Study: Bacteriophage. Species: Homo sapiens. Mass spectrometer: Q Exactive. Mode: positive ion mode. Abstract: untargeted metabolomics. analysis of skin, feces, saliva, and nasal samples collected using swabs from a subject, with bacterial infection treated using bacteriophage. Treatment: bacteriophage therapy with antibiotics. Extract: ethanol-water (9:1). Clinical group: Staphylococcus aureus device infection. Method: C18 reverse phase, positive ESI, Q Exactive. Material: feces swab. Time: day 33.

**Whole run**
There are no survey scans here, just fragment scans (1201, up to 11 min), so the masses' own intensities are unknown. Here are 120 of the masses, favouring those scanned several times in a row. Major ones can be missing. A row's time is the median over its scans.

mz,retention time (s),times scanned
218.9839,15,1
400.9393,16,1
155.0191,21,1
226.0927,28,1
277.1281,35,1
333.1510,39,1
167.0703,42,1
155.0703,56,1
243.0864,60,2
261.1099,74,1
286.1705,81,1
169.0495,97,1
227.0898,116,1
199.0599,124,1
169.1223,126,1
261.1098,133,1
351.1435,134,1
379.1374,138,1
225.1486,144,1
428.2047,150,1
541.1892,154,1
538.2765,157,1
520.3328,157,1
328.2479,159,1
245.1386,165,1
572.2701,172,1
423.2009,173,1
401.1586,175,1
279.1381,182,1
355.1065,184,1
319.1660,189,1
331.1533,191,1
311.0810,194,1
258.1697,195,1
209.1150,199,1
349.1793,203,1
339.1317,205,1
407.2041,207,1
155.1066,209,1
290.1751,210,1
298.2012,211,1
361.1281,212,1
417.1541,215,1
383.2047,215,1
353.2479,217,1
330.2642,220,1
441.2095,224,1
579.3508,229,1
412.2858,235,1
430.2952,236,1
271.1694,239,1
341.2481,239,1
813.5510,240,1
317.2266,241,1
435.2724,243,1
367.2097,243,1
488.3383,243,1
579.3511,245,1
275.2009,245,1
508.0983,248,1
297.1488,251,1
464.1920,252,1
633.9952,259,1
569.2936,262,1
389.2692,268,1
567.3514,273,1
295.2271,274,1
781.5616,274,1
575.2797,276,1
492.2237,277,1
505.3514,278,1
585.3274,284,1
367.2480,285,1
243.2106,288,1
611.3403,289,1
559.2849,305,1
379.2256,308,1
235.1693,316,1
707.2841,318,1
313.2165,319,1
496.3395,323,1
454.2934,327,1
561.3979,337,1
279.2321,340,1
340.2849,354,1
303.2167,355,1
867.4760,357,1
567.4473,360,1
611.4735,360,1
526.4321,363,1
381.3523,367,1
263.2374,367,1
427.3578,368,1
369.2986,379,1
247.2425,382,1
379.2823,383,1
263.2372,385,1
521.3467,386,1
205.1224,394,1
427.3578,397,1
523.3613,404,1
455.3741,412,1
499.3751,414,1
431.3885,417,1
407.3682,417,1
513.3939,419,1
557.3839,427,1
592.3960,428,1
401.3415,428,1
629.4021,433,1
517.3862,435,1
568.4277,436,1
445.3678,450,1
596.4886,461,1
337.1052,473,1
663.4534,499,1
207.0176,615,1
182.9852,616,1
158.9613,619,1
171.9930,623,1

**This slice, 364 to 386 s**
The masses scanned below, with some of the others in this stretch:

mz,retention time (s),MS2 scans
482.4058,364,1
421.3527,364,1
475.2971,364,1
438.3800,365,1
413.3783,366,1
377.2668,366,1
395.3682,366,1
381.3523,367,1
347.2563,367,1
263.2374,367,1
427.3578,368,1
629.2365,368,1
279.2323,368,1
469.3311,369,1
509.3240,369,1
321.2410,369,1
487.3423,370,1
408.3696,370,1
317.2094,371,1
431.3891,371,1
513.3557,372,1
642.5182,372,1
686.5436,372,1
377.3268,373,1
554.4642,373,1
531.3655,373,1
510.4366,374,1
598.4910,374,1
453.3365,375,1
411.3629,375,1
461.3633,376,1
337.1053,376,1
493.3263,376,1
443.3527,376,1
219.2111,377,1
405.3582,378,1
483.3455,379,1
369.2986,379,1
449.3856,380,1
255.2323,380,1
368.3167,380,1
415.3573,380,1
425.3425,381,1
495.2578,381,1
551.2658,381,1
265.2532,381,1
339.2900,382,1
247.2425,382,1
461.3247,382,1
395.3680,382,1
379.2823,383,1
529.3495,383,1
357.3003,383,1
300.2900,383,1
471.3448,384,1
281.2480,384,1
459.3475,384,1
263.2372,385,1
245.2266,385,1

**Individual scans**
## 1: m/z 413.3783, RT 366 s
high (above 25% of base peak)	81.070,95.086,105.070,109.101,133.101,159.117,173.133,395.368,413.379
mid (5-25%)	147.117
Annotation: Ion formula C29H49O+; adduct and structure open. Class: Steroids and steroid derivatives.
Peak formulas, by exact mass:
m/z 413.379 C29H49O+ (precursor)
m/z 395.368 C29H47+ (loss of H2O)
m/z 173.133 C13H17+
m/z 159.117 C12H15+
m/z 147.117 C11H15+
m/z 133.101 C10H13+
m/z 109.101 C8H13+
m/z 105.070 C8H9+
m/z 95.086 C7H11+
m/z 81.070 C6H9+

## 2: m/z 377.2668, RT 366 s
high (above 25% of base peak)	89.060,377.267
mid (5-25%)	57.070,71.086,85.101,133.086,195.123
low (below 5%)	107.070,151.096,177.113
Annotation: Likely the lipid MG 18:2 (C21H38O4, [M+Na]+). Another ion of the same compound would help confirm this.
Peak formulas, by exact mass:
m/z 377.267 C21H38NaO4+ (precursor)
m/z 151.096 C6H15O4+
m/z 107.070 C4H11O3+
m/z 85.101 C6H13+
m/z 71.086 C5H11+
m/z 57.070 C4H9+

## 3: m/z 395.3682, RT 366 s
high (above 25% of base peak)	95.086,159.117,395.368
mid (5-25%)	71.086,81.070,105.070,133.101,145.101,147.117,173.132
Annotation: C29H47+; most likely C29H50O2 as [M+H-2H2O]+. No structure assigned. Class: Steroids and steroid derivatives.
Peak formulas, by exact mass:
m/z 395.368 C29H47+ (precursor)
m/z 173.132 C13H17+
m/z 159.117 C12H15+
m/z 147.117 C11H15+
m/z 145.101 C11H13+
m/z 133.101 C10H13+
m/z 105.070 C8H9+
m/z 95.086 C7H11+
m/z 81.070 C6H9+
m/z 71.086 C5H11+

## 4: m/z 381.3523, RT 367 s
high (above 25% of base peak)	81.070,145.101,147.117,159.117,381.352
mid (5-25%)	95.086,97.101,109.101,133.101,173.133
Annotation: C28H45+; most likely C28H48O2 as [M+H-2H2O]+. No structure assigned. Class: Steroids and steroid derivatives.
Peak formulas, by exact mass:
m/z 381.352 C28H45+ (precursor)
m/z 173.133 C13H17+
m/z 159.117 C12H15+
m/z 147.117 C11H15+
m/z 145.101 C11H13+
m/z 133.101 C10H13+
m/z 109.101 C8H13+
m/z 97.101 C7H13+
m/z 95.086 C7H11+
m/z 81.070 C6H9+

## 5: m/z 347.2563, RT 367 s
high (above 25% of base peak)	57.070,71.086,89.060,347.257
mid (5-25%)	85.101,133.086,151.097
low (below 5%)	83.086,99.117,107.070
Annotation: Ion formula probably C20H36NaO3+. Another ion of the same compound would help confirm this.
Peak formulas, by exact mass:
m/z 347.257 C20H36NaO3+ (precursor)
m/z 107.070 C4H11O3+
m/z 99.117 C7H15+
m/z 85.101 C6H13+
m/z 83.086 C6H11+
m/z 71.086 C5H11+
m/z 57.070 C4H9+

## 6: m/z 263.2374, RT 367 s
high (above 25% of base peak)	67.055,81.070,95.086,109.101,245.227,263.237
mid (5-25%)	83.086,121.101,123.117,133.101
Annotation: Ion formula C18H31O+; adduct and structure open. Class: Fatty Acyls.
Peak formulas, by exact mass:
m/z 263.237 C18H31O+ (precursor)
m/z 245.227 C18H29+ (loss of H2O)
m/z 133.101 C10H13+
m/z 123.117 C9H15+
m/z 121.101 C9H13+
m/z 109.101 C8H13+
m/z 95.086 C7H11+
m/z 83.086 C6H11+
m/z 81.070 C6H9+
m/z 67.055 C5H7+

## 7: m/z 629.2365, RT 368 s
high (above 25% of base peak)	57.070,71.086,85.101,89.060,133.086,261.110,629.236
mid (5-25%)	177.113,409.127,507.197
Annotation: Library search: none. Formula candidates: C34H38NaO10+ 0.24. Fragments with one fitting formula: 133.086 C6H13O3+, 89.060 C4H9O2+, 85.101 C6H13+, 71.086 C5H11+, 57.070 C4H9+. Commonly read as 133.086 (polyethylene glycol unit), 89.060 (polyethylene glycol unit), though other structures fit.

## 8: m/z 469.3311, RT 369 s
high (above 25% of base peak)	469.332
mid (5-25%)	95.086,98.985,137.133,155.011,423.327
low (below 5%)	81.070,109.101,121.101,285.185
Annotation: Ion formula probably C28H46NaO4+. A better scan would help confirm this.
Peak formulas, by exact mass:
m/z 469.332 C28H46NaO4+ (precursor)
m/z 285.185 C19H25O2+
m/z 137.133 C10H17+
m/z 121.101 C9H13+
m/z 109.101 C8H13+
m/z 95.086 C7H11+
m/z 81.070 C6H9+

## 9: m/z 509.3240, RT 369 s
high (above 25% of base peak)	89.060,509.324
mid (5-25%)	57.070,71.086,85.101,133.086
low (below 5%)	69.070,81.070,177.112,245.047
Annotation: C30H46NaO5+; most likely C30H46O5 as [M+Na]+. No structure assigned. Another ion of the same compound would help confirm this.
Peak formulas, by exact mass:
m/z 509.324 C30H46NaO5+ (precursor)
m/z 85.101 C6H13+
m/z 81.070 C6H9+
m/z 71.086 C5H11+
m/z 69.070 C5H9+
m/z 57.070 C4H9+

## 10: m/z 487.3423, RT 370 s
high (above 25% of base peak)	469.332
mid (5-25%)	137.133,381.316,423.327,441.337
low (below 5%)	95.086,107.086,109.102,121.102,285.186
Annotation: Appears at about the same time as scan 9, and the two masses fit one molecule, C30H46O5, as [M+Na]+ there and [M+H]+ here. So this ion is probably C30H47O5+.
Peak formulas, by exact mass:
m/z 469.332 C30H45O4+ (loss of H2O)
m/z 441.337 C29H45O3+ (loss of CH2O2)
m/z 423.327 C29H43O2+ (loss of CH2O2 + H2O)
m/z 381.316 C27H41O+
m/z 137.133 C10H17+
m/z 109.102 C8H13+
m/z 95.086 C7H11+

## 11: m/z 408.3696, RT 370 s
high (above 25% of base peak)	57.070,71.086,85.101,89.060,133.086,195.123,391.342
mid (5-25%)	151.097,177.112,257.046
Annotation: Tentatively 2-[2-[2-(2-tetradecoxyethoxy)ethoxy]ethoxy]ethanol, CCCCCCCCCCCCCCOCCOCCOCCOCCO or a related isomer (C22H46O5, [M+NH4]+). Class: Organooxygen compounds.
Peak formulas, by exact mass:
m/z 391.342 C22H47O5+ (loss of NH3)
m/z 195.123 C8H19O5+
m/z 151.097 C6H15O4+
m/z 85.101 C6H13+
m/z 71.086 C5H11+
m/z 57.070 C4H9+

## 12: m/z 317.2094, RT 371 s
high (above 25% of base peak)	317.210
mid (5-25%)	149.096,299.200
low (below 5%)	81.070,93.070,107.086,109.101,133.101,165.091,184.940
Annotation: Ion formula C18H30NaO3+; adduct and structure open. Another ion of the same compound would help confirm this.
Peak formulas, by exact mass:
m/z 317.210 C18H30NaO3+ (precursor)
m/z 165.091 C10H13O2+
m/z 149.096 C10H13O+
m/z 133.101 C10H13+
m/z 109.101 C8H13+
m/z 107.086 C8H11+
m/z 93.070 C7H9+
m/z 81.070 C6H9+

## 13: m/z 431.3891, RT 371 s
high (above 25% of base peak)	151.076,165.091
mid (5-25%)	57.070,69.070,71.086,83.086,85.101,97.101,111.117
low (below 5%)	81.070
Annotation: Formula C29H50O2, ion [M+H]+. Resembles alpha-Tocopherol (Cc1c(C)c2c(c(C)c1O)CCC(C)(CCCC(C)CCCC(C)CCCC(C)C)O2) but not peak for peak; possibly an isomer. The spectrum does not place double bonds or branches.
Peak formulas, by exact mass:
m/z 165.091 C10H13O2+
m/z 111.117 C8H15+
m/z 97.101 C7H13+
m/z 83.086 C6H11+
m/z 71.086 C5H11+
m/z 57.070 C4H9+

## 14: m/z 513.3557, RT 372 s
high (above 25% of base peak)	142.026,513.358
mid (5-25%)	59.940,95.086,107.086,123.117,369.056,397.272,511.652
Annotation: Ion formula probably C30H50NaO5+.
Structure candidates for C30H50O5 [M+Na]+, most likely first:
CC(C)C(=O)CCC1(C)C2CCC(C)C1(CCC1(C)C(C)CCC3OC(C)(C)C4(O)CCC31O4)O2 11%
Sodwanone S, CC1CCC2OC(C)(C)C(O)CC=C2C1(C)CCC1C(C)(O)CCC2OC(C)(C)C(=O)CCC21C 3%
CCCCCC(=O)OC1CCC2(C)C(C1)CC(O)C1C2CCC2(C)C(C(C)CCC(=O)O)CCC12 3%
other 83%
Peak formulas, by exact mass:
m/z 513.358 C30H50NaO5+ (precursor)
m/z 397.272 C24H38NaO3+
m/z 142.026 C6H6O4+•
m/z 123.117 C9H15+
m/z 107.086 C8H11+
m/z 95.086 C7H11+

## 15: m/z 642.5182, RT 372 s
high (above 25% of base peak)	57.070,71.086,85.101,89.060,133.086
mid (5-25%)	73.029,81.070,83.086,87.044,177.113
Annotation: C33H72NO10+; most likely C33H68O10 as [M+NH4]+. No structure assigned.
Peak formulas, by exact mass:
m/z 177.113 C8H17O4+
m/z 133.086 C6H13O3+
m/z 89.060 C4H9O2+
m/z 87.044 C4H7O2+
m/z 85.101 C6H13+
m/z 83.086 C6H11+
m/z 81.070 C6H9+
m/z 73.029 C3H5O2+
m/z 71.086 C5H11+
m/z 57.070 C4H9+

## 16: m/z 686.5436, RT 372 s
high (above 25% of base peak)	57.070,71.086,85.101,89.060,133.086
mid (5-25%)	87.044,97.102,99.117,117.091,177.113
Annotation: Tentatively CCCCCCCCCCCCCCCOCCOCCOCCOCCOCCOCCOCCOCCOCCOCCO or a related isomer (C35H72O11, [M+NH4]+). Class: Organooxygen compounds.
Structure candidates for C35H72O11 [M+NH4]+, most likely first:
CCCCCCCCCCCCCCCOCCOCCOCCOCCOCCOCCOCCOCCOCCOCCO 40%
other 60%
Peak formulas, by exact mass:
m/z 177.113 C8H17O4+
m/z 133.086 C6H13O3+
m/z 117.091 C6H13O2+
m/z 99.117 C7H15+
m/z 97.102 C7H13+
m/z 89.060 C4H9O2+
m/z 87.044 C4H7O2+
m/z 85.101 C6H13+
m/z 71.086 C5H11+
m/z 57.070 C4H9+

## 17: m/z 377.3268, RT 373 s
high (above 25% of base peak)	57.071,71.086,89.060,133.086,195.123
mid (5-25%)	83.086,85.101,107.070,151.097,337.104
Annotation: Tentatively 2-[2-[2-(2-tridecoxyethoxy)ethoxy]ethoxy]ethanol, CCCCCCCCCCCCCOCCOCCOCCOCCO or a related isomer (C21H44O5, [M+H]+). Class: Organooxygen compounds.
Peak formulas, by exact mass:
m/z 195.123 C8H19O5+
m/z 151.097 C6H15O4+
m/z 107.070 C4H11O3+
m/z 85.101 C6H13+
m/z 83.086 C6H11+
m/z 71.086 C5H11+
m/z 57.071 C4H9+

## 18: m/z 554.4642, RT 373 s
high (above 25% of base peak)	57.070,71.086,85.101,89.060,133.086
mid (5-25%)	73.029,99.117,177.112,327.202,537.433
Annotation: Tentatively CCCCCCCCCCCCCCCOCCOCCOCCOCCOCCOCCOCCO or a related isomer (C29H60O8, [M+NH4]+). Class: Organooxygen compounds.
Peak formulas, by exact mass:
m/z 327.202 C14H31O8+
m/z 99.117 C7H15+
m/z 85.101 C6H13+
m/z 73.029 C3H5O2+
m/z 71.086 C5H11+
m/z 57.070 C4H9+

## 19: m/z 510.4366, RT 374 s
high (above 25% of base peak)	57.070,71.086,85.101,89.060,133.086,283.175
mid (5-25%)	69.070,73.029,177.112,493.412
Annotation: Tentatively CCCCCCCCCCCCCCCOCCOCCOCCOCCOCCOCCO or a related isomer (C27H56O7, [M+NH4]+). Class: Organooxygen compounds.
Peak formulas, by exact mass:
m/z 493.412 C27H57O7+ (loss of NH3)
m/z 283.175 C12H27O7+
m/z 85.101 C6H13+
m/z 73.029 C3H5O2+
m/z 71.086 C5H11+
m/z 69.070 C5H9+
m/z 57.070 C4H9+

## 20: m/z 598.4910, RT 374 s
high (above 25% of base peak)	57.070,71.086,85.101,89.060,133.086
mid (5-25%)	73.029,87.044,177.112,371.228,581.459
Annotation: Tentatively CCCCCCCCCCCCCCCOCCOCCOCCOCCOCCOCCOCCOCCO or a related isomer (C31H64O9, [M+NH4]+). Class: Organooxygen compounds.
Peak formulas, by exact mass:
m/z 371.228 C16H35O9+
m/z 87.044 C4H7O2+
m/z 85.101 C6H13+
m/z 73.029 C3H5O2+
m/z 71.086 C5H11+
m/z 57.070 C4H9+

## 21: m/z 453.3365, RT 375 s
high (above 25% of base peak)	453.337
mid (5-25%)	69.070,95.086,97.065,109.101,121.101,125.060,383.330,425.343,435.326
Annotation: Ion formula C30H45O3+; adduct and structure open.
Peak formulas, by exact mass:
m/z 453.337 C30H45O3+ (precursor)
m/z 435.326 C30H43O2+ (loss of H2O)
m/z 425.343 C29H45O2+ (loss of CO)
m/z 383.330 C27H43O+ (loss of C3H2O2)
m/z 125.060 C7H9O2+
m/z 121.101 C9H13+
m/z 109.101 C8H13+
m/z 97.065 C6H9O+
m/z 95.086 C7H11+
m/z 69.070 C5H9+

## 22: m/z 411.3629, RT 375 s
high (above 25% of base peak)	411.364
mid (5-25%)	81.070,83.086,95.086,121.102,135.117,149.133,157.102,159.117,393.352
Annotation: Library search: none. No formula scored well. Neutral losses: H2O to 393.352. Fragments with one fitting formula: 159.117 C12H15+, 157.102 C12H13+, 149.133 C11H17+, 135.117 C10H15+, 121.102 C9H13+, 95.086 C7H11+, 83.086 C6H11+, 81.070 C6H9+.

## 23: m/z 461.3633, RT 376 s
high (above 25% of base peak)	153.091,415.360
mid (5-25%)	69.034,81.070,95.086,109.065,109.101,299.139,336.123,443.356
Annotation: Ion formula C29H49O4+; adduct and structure open.
Peak formulas, by exact mass:
m/z 153.091 C9H13O2+
m/z 109.101 C8H13+
m/z 109.065 C7H9O+
m/z 95.086 C7H11+
m/z 81.070 C6H9+
m/z 69.034 C4H5O+

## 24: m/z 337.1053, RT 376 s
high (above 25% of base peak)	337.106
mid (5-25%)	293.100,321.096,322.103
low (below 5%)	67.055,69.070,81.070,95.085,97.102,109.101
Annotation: Ion formula probably C18H18NaO5+. This spectrum alone may not be enough to confirm it.

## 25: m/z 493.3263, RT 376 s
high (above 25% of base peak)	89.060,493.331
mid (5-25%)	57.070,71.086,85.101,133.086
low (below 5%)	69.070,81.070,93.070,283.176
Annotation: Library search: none. Formula candidates: C27H45N2O6+ 0.14. Fragments with one fitting formula: 133.086 C6H13O3+, 93.070 C7H9+, 89.060 C4H9O2+, 85.101 C6H13+, 81.070 C6H9+, 71.086 C5H11+, 69.070 C5H9+, 57.070 C4H9+. Commonly read as 133.086 (polyethylene glycol unit), 89.060 (polyethylene glycol unit), though other structures fit.

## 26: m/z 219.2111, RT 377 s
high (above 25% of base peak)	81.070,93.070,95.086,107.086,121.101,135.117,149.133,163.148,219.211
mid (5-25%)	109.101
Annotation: Ion formula C16H27+; adduct and structure open.
Peak formulas, by exact mass:
m/z 219.211 C16H27+ (precursor)
m/z 163.148 C12H19+ (loss of C4H8)
m/z 149.133 C11H17+ (loss of C5H10)
m/z 135.117 C10H15+ (loss of C6H12)
m/z 121.101 C9H13+ (loss of C7H14)
m/z 109.101 C8H13+
m/z 107.086 C8H11+
m/z 95.086 C7H11+
m/z 93.070 C7H9+
m/z 81.070 C6H9+

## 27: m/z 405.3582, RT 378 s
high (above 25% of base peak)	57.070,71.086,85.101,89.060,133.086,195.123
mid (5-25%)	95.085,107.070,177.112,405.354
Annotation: C23H49O5+; most likely C23H48O5 as [M+H]+. No structure assigned. Class: Organooxygen compounds.
Peak formulas, by exact mass:
m/z 405.354 C23H49O5+ (precursor)
m/z 195.123 C8H19O5+
m/z 107.070 C4H11O3+
m/z 95.085 C7H11+
m/z 85.101 C6H13+
m/z 71.086 C5H11+
m/z 57.070 C4H9+

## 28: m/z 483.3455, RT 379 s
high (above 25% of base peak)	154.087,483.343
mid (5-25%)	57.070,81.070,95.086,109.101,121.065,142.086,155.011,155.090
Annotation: Ion formula probably C29H48NaO4+. Another ion of the same compound would help confirm this.
Peak formulas, by exact mass:
m/z 483.343 C29H48NaO4+ (precursor)
m/z 121.065 C8H9O+
m/z 109.101 C8H13+
m/z 95.086 C7H11+
m/z 81.070 C6H9+
m/z 57.070 C4H9+

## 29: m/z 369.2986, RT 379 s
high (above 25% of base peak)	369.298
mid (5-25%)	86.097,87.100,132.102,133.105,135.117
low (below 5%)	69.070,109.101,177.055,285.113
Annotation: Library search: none. No formula scored well. Fragments with one fitting formula: 135.117 C10H15+, 132.102 C6H14NO2+, 109.101 C8H13+, 86.097 C5H12N+, 69.070 C5H9+. Commonly read as 86.097 (leucine or isoleucine immonium), though other structures fit.

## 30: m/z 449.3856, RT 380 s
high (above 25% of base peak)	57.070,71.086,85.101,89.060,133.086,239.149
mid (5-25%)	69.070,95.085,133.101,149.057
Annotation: Tentatively CCCCCCCCCCCCCCCOCCOCCOCCOCCOCCO or a related isomer (C25H52O6, [M+H]+). Class: Organooxygen compounds.
Peak formulas, by exact mass:
m/z 239.149 C10H23O6+
m/z 133.101 C10H13+
m/z 95.085 C7H11+
m/z 85.101 C6H13+
m/z 71.086 C5H11+
m/z 69.070 C5H9+
m/z 57.070 C4H9+

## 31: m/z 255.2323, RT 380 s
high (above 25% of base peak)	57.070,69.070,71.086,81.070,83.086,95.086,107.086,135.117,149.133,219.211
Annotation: Ion formula C16H31O2+; adduct and structure open.
Peak formulas, by exact mass:
m/z 219.211 C16H27+ (loss of 2 H2O)
m/z 135.117 C10H15+
m/z 107.086 C8H11+
m/z 95.086 C7H11+
m/z 83.086 C6H11+
m/z 81.070 C6H9+
m/z 71.086 C5H11+
m/z 69.070 C5H9+
m/z 57.070 C4H9+

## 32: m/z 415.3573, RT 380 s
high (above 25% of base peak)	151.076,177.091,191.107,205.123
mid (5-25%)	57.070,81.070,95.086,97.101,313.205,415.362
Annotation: Ion formula C28H47O2+; adduct and structure open.
Peak formulas, by exact mass:
m/z 415.362 C28H47O2+ (precursor)
m/z 205.123 C13H17O2+
m/z 191.107 C12H15O2+
m/z 177.091 C11H13O2+
m/z 151.076 C9H11O2+
m/z 97.101 C7H13+
m/z 95.086 C7H11+
m/z 81.070 C6H9+
m/z 57.070 C4H9+

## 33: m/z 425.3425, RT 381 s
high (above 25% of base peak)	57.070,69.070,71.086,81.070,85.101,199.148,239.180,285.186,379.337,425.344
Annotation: Ion formula C29H45O2+; adduct and structure open.
Peak formulas, by exact mass:
m/z 425.344 C29H45O2+ (precursor)
m/z 379.337 C28H43+ (loss of CH2O2)
m/z 285.186 C19H25O2+
m/z 239.180 C18H23+
m/z 199.148 C15H19+
m/z 85.101 C6H13+
m/z 81.070 C6H9+
m/z 71.086 C5H11+
m/z 69.070 C5H9+
m/z 57.070 C4H9+

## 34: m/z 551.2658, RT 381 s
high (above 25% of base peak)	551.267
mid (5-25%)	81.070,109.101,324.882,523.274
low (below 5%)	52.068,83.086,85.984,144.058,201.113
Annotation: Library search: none. No formula scored well. Fragments with one fitting formula: 109.101 C8H13+, 81.070 C6H9+.

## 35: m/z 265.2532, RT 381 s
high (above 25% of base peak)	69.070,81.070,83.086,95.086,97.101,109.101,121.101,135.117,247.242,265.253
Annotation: Ion formula C18H33O+; adduct and structure open.
Peak formulas, by exact mass:
m/z 265.253 C18H33O+ (precursor)
m/z 247.242 C18H31+ (loss of H2O)
m/z 135.117 C10H15+
m/z 121.101 C9H13+
m/z 109.101 C8H13+
m/z 97.101 C7H13+
m/z 95.086 C7H11+
m/z 83.086 C6H11+
m/z 81.070 C6H9+
m/z 69.070 C5H9+

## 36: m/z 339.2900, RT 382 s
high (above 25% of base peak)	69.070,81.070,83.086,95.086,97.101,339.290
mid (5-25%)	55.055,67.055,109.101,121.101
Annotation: Ion formula C21H39O3+; adduct and structure open. Class: Glycerolipids.
Peak formulas, by exact mass:
m/z 339.290 C21H39O3+ (precursor)
m/z 121.101 C9H13+
m/z 109.101 C8H13+
m/z 97.101 C7H13+
m/z 95.086 C7H11+
m/z 83.086 C6H11+
m/z 81.070 C6H9+
m/z 69.070 C5H9+
m/z 67.055 C5H7+
m/z 55.055 C4H7+

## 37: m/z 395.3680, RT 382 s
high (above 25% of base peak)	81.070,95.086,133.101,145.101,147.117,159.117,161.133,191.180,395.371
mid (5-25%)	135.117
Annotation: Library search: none. Formula candidates: C29H47+ 0.87. If C29H47+: peaks explained: 191.180 C14H23+, 161.133 C12H17+, 159.117 C12H15+, 147.117 C11H15+, 145.101 C11H13+, 135.117 C10H15+, 133.101 C10H13+, 95.086 C7H11+, 81.070 C6H9+.

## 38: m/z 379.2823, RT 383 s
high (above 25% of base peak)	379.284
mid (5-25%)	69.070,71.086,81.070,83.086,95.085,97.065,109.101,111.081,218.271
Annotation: Likely the lipid MG 18:1 (C21H40O4, [M+Na]+). Another ion of the same compound would help confirm this.
Peak formulas, by exact mass:
m/z 379.284 C21H40NaO4+ (precursor)
m/z 111.081 C7H11O+
m/z 109.101 C8H13+
m/z 97.065 C6H9O+
m/z 95.085 C7H11+
m/z 83.086 C6H11+
m/z 81.070 C6H9+
m/z 71.086 C5H11+
m/z 69.070 C5H9+

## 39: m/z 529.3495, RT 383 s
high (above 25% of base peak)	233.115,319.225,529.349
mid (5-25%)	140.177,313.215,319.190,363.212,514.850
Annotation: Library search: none. Formula candidates: C30H50NaO6+ 0.15.

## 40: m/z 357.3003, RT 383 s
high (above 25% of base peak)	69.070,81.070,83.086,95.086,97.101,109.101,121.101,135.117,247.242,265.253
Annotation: Elutes with scan 38, and together they fit one molecule, C21H40O4, as [M+Na]+ there and [M+H]+ here. A weak lead: MG 18:1, C21H40O4, [M+H]+.
Peak formulas, by exact mass:
m/z 265.253 C18H33O+ (loss of C3H8O3)
m/z 247.242 C18H31+
m/z 135.117 C10H15+
m/z 121.101 C9H13+
m/z 109.101 C8H13+
m/z 97.101 C7H13+
m/z 95.086 C7H11+
m/z 83.086 C6H11+
m/z 81.070 C6H9+
m/z 69.070 C5H9+

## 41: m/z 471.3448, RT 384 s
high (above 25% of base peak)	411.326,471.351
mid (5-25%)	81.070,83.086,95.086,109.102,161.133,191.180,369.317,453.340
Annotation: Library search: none. No formula scored well. Fragments with one fitting formula: 161.133 C12H17+, 109.102 C8H13+, 95.086 C7H11+, 83.086 C6H11+, 81.070 C6H9+.

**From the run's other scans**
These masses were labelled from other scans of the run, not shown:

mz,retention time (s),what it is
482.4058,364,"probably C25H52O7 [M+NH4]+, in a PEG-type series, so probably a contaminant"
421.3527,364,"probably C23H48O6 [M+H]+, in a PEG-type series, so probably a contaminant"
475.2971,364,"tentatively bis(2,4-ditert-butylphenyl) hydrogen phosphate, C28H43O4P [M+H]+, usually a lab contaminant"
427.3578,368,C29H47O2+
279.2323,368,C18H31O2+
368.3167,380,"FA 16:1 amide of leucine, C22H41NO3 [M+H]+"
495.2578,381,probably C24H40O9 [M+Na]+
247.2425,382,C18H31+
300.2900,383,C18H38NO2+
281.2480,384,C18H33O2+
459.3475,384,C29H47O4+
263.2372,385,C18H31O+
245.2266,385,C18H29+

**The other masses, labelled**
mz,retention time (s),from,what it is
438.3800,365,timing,"probably [M+NH4]+ of the molecule that gives 421.3527 (C23H48O6), in a PEG-type series, so probably a contaminant"
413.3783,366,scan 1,C29H49O+
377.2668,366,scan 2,"likely MG 18:2, C21H38O4 [M+Na]+"
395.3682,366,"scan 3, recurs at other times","probably C29H50O2 [M+H-2H2O]+ (perhaps background, or a peak's tail)"
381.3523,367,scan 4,probably C28H48O2 [M+H-2H2O]+
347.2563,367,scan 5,tentatively C20H36NaO3+
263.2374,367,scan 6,C18H31O+
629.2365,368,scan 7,no label
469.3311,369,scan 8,tentatively C28H46NaO4+
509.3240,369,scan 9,probably C30H46O5 [M+Na]+
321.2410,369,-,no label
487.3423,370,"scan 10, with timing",probably [M+H]+ of the molecule that gives 509.3240 (C30H46O5)
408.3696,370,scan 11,"tentatively 2-[2-[2-(2-tetradecoxyethoxy)ethoxy]ethoxy]ethanol or an isomer, C22H46O5 [M+NH4]+, usually a lab contaminant"
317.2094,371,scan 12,probably C18H30NaO3+
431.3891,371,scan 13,"tentatively alpha-Tocopherol or an isomer, C29H50O2 [M+H]+"
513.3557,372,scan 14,tentatively C30H50NaO5+
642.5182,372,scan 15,"probably C33H68O10 [M+NH4]+, in a PEG-type series, so probably a contaminant"
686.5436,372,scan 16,"tentatively CCCCCCCCCCCCCCCOCCOCCOCCOCCOCCOCCOCCOCCOCCOCCO or an isomer, C35H72O11 [M+NH4]+, usually a lab contaminant"
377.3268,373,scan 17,"tentatively 2-[2-[2-(2-tridecoxyethoxy)ethoxy]ethoxy]ethanol or an isomer, C21H44O5 [M+H]+, usually a lab contaminant"
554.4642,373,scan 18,"tentatively CCCCCCCCCCCCCCCOCCOCCOCCOCCOCCOCCOCCO or an isomer, C29H60O8 [M+NH4]+, usually a lab contaminant"
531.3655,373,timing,"probably [M+K]+ of the molecule that gives 510.4366 (tentatively CCCCCCCCCCCCCCCOCCOCCOCCOCCOCCOCCO or an isomer), usually a lab contaminant"
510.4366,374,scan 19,"tentatively CCCCCCCCCCCCCCCOCCOCCOCCOCCOCCOCCO or an isomer, C27H56O7 [M+NH4]+, usually a lab contaminant"
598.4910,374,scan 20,"tentatively CCCCCCCCCCCCCCCOCCOCCOCCOCCOCCOCCOCCOCCO or an isomer, C31H64O9 [M+NH4]+, usually a lab contaminant"
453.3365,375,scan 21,C30H45O3+
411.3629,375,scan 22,no label
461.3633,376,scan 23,C29H49O4+
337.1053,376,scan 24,tentatively C18H18NaO5+
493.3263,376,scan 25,no label
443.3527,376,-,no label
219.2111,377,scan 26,C16H27+
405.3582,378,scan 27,probably C23H48O5 [M+H]+
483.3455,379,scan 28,tentatively C29H48NaO4+
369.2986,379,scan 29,no label
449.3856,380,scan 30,"tentatively CCCCCCCCCCCCCCCOCCOCCOCCOCCOCCO or an isomer, C25H52O6 [M+H]+, usually a lab contaminant"
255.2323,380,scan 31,C16H31O2+
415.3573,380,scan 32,C28H47O2+
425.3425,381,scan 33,C29H45O2+
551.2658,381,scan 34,no label
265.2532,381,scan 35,C18H33O+
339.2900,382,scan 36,C21H39O3+
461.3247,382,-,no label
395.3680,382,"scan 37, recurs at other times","no label (perhaps background, or a peak's tail)"
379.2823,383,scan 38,"likely MG 18:1, C21H40O4 [M+Na]+"
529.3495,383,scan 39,no label
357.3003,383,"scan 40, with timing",probably [M+H]+ of the molecule that gives 379.2823 (likely MG 18:1)
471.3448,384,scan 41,no label

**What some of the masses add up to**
- At 364 s, 2 masses probably come from one molecule, C23H48O6, in a PEG-type series, so probably a contaminant: 421.3527 [M+H]+ and 438.3800 [M+NH4]+.
- At 369 s, 2 masses probably come from one molecule, C30H46O5: 509.3240 [M+Na]+ and 487.3423 [M+H]+.
- At 374 s, 2 masses probably come from one molecule, tentatively CCCCCCCCCCCCCCCOCCOCCOCCOCCOCCOCCO or an isomer (C27H56O7), usually a lab contaminant: 510.4366 [M+NH4]+ and 531.3655 [M+K]+.
- At 383 s, 2 masses probably come from one molecule, likely MG 18:1 (C21H40O4): 379.2823 [M+Na]+ and 357.3003 [M+H]+.